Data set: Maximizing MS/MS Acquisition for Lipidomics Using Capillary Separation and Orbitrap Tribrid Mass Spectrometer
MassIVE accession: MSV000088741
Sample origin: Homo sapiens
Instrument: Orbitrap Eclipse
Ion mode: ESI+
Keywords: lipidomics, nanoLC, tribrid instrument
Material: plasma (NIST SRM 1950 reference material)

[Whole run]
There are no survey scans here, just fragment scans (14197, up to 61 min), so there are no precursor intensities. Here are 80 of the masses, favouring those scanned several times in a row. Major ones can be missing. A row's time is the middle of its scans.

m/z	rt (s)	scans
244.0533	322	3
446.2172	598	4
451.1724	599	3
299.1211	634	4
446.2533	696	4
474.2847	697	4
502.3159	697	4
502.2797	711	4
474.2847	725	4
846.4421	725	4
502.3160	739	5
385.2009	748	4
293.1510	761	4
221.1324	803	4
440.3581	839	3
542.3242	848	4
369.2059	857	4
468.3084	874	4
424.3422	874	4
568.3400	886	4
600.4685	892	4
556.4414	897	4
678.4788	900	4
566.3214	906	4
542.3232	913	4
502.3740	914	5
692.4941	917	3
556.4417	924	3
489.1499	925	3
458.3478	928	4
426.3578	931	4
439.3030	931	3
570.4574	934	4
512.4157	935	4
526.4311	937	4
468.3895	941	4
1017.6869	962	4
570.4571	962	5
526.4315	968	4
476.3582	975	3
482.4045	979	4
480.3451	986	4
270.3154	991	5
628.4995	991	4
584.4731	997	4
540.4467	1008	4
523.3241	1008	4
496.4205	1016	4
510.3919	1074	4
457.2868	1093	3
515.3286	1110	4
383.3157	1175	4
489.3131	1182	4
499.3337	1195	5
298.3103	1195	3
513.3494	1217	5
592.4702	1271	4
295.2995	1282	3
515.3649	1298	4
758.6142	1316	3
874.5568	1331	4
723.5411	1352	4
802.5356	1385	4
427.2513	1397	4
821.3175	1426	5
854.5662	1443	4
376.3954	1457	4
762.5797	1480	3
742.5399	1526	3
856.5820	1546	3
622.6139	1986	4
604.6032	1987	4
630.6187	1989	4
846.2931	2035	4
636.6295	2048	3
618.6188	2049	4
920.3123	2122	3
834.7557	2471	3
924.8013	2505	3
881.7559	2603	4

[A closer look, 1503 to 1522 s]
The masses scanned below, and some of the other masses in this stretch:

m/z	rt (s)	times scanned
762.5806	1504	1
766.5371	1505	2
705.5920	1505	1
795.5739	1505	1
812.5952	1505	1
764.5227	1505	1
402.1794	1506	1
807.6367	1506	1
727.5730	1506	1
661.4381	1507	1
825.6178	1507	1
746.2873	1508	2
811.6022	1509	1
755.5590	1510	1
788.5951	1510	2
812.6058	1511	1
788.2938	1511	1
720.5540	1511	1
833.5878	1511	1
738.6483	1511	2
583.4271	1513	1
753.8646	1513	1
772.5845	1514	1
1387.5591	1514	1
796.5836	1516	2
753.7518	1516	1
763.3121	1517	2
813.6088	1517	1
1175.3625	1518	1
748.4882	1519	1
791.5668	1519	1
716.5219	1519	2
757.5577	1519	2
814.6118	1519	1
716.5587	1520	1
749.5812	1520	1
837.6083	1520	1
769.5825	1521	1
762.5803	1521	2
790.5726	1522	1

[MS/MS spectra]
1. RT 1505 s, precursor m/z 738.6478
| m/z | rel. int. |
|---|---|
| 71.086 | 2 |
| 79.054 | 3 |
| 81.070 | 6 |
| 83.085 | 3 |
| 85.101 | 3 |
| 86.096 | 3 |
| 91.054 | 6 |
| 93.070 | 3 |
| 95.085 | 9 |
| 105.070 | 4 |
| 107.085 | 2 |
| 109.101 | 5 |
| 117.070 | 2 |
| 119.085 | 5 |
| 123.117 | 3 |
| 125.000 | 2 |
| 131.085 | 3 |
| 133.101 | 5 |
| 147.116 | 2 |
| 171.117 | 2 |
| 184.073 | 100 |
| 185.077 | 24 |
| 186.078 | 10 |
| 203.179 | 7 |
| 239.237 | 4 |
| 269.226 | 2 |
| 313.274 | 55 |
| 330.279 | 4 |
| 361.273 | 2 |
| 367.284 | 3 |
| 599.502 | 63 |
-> By mass alone: 119.085 C9H11+, 109.101 C8H13+, 95.085 C7H11+, 91.054 C7H7+, 81.070 C6H9+.

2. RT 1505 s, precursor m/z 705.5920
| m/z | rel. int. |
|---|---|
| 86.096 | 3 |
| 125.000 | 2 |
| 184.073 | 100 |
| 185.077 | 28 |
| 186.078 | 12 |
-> sphingomyelin; SM 34:0;O2; C39H81N2O6P; [M+H]+.

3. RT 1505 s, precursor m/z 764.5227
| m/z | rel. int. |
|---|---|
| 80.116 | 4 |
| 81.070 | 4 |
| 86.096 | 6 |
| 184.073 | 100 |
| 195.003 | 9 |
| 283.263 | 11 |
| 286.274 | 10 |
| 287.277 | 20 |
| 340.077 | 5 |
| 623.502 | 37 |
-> Neutral losses: C2H8NO4P to 623.502. Fragments: 286.274 C17H36NO2+, 184.073 C5H15NO4P+. Tentative composition C43H75NO8P+. Class: Glycerophospholipids.

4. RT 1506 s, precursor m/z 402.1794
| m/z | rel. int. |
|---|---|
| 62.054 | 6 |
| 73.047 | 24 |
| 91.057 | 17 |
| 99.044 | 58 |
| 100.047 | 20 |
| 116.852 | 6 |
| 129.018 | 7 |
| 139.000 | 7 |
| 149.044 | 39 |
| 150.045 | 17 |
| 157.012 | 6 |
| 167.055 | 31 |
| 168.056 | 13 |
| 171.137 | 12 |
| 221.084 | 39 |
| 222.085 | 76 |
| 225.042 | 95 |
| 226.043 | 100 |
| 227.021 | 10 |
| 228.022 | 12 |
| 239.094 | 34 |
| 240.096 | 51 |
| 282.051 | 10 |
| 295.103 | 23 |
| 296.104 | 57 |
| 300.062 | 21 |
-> By mass alone: 171.137 C10H19O2+, 149.044 C5H9O5+, 129.018 C5H5O4+, 99.044 C5H7O2+.

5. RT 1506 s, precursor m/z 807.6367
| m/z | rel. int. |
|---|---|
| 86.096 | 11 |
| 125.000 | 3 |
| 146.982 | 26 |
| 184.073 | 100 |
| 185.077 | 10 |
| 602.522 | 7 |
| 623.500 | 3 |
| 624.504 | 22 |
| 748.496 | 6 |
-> Tentatively the lipid SM 42:5;O2 (C47H87N2O6P, [M+H]+).

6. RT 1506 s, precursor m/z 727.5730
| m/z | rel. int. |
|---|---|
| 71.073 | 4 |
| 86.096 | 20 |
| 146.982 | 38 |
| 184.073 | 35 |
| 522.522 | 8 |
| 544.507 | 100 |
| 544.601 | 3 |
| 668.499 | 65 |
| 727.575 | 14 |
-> Elutes with scan 2, and together they fit one molecule, C39H81N2O6P, as [M+H]+ there and [M+Na]+ here. That would make the ion C39H81N2NaO6P+.

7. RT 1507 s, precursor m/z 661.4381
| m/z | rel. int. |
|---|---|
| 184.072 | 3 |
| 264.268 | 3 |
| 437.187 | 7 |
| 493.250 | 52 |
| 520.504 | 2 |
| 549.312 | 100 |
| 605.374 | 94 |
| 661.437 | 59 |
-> Neutral losses: C4H8 to 605.374. Formula candidates: C32H61N4O10+, score 0.19.

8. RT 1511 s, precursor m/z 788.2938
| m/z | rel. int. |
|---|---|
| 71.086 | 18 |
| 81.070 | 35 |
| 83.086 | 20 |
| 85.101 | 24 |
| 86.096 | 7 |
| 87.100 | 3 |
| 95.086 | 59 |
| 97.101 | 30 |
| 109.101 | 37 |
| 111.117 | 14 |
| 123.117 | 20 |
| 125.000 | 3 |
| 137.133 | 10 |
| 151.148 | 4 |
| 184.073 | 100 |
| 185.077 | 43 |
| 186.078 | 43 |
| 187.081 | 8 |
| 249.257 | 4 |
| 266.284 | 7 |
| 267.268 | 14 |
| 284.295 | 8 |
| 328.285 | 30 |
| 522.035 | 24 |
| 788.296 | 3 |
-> By mass alone: 109.101 C8H13+, 97.101 C7H13+, 95.086 C7H11+, 85.101 C6H13+, 81.070 C6H9+.

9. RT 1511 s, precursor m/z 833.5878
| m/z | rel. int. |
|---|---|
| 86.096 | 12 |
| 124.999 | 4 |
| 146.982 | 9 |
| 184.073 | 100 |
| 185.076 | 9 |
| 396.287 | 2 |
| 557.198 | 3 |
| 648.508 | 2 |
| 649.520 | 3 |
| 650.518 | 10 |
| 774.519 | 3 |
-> Composition C46H84NNaO8P+; not identified further. Class: Glycerophospholipids. What was isolated is the M+1 isotope of that ion.

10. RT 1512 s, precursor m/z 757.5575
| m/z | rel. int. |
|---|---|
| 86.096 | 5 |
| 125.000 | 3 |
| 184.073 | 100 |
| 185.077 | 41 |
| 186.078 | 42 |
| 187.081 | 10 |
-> Probably PC 34:3, C42H78NO8P, as [M+H]+. What was isolated is the M+1 isotope of that ion.

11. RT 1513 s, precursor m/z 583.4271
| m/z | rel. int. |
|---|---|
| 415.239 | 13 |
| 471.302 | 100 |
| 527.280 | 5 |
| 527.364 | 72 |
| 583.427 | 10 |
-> Neutral losses: C4H8 to 527.364. Fragments: 527.364 C33H52O3P+, 471.302 C29H44O3P+. Ion C37H60O3P+, likely [M+H]+ of C37H59O3P; structure open. Class: Benzene and substituted derivatives.
Ranked candidates for C37H59O3P [M+H]+: CCCCC(CC)COP1Oc2c(cc(C(C)(C)C)cc2C(C)(C)C)Cc2cc(C(C)(C)C)cc(C(C)(C)C)c2O1: 0.10; CCCCCCCCOP1Oc2c(cc(C(C)(C)C)cc2C(C)(C)C)Cc2cc(C(C)(C)C)cc(C(C)(C)C)c2O1: 0.10; CCCCCCCCOc1c(C(C)(C)C)cc(C(C)(C)C)c2c1Cc1cc(C(C)(C)C)cc(C(C)(C)C)c1OPO2: 0.03; none of these: 0.77

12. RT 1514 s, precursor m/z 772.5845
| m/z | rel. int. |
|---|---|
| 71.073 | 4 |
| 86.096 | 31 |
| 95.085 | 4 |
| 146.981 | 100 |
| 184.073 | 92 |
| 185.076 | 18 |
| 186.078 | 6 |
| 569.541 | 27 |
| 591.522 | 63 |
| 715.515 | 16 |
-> Fragments: 184.073 C5H15NO4P+, 86.096 C5H12N+. Composition C43H83NO8P+; not identified further. Class: Glycerophospholipids.

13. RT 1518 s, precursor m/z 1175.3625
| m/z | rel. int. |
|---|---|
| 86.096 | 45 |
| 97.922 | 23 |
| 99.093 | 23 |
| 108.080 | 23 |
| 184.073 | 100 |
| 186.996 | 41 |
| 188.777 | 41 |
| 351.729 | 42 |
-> By mass alone: 108.080 C7H10N+, 86.096 C5H12N+.

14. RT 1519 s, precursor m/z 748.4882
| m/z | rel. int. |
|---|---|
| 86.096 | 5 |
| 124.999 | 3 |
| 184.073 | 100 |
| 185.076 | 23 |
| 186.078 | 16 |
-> [M+H]+ of PC 34:7, C42H70NO8P (rule-based lipid annotation). Sum composition; the individual chains are not resolved.

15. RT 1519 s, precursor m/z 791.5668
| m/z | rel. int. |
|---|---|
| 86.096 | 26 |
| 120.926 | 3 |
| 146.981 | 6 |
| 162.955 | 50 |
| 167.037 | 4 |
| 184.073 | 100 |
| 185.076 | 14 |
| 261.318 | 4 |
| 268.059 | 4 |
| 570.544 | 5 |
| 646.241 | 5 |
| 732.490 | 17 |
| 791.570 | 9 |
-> Neutral losses: C3H9N to 732.490. By mass alone: 86.096 C5H12N+.

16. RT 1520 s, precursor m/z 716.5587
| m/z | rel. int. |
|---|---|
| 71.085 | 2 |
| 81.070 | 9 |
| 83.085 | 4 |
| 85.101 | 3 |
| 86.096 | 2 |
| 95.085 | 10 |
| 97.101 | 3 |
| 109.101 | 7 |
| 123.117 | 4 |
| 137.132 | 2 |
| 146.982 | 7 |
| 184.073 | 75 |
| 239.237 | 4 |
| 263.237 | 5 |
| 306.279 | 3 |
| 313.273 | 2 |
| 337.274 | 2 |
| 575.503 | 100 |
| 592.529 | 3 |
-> Tentatively the lipid PE 35:0 (C40H80NO8P, [M+H-H2O]+). This scan alone may not settle the call.

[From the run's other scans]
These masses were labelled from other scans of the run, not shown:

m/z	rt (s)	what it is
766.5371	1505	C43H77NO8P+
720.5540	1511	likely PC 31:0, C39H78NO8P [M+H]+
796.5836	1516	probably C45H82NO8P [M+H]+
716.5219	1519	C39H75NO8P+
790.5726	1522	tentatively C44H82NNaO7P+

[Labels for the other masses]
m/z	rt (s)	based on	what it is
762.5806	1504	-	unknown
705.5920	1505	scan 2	SM 34:0;O2, C39H81N2O6P [M+H]+
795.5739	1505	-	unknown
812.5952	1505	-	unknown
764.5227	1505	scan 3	tentatively C43H75NO8P+
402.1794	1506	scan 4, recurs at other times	unknown (perhaps background, or a peak's tail)
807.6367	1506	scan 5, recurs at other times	tentatively SM 42:5;O2, C47H87N2O6P [M+H]+ (perhaps background, or a peak's tail)
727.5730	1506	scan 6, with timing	probably [M+Na]+ of the molecule that gives 705.5920 (SM 34:0;O2)
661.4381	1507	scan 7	unknown
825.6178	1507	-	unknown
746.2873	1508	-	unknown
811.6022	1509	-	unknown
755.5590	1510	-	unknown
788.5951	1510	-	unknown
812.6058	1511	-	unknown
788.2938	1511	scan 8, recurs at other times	unknown (perhaps background, or a peak's tail)
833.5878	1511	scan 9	perhaps an isotope peak of C46H84NNaO8P+
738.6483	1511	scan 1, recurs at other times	unknown (perhaps background, or a peak's tail)
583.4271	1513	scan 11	probably C37H59O3P [M+H]+
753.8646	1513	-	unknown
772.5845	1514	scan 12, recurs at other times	C43H83NO8P+ (perhaps background, or a peak's tail)
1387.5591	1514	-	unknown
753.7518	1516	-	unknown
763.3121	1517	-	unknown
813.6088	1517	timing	probably [M+NH4]+ of the molecule that gives 796.5836 (C45H82NO8P)
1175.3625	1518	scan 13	unknown
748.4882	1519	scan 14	PC 34:7, C42H70NO8P [M+H]+
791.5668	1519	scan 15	unknown
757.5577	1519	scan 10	perhaps an isotope peak of C42H79NO8P+
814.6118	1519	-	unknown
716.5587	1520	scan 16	tentatively PE 35:0, C40H80NO8P [M+H-H2O]+
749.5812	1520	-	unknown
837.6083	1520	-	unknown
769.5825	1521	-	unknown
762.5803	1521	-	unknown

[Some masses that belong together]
- At 1505 s, 2 masses probably come from one molecule, SM 34:0;O2 (C39H81N2O6P): 705.5920 [M+H]+ and 727.5730 [M+Na]+.
- At 1516 s, 2 masses probably come from one molecule, C45H82NO8P: 796.5836 [M+H]+ and 813.6088 [M+NH4]+.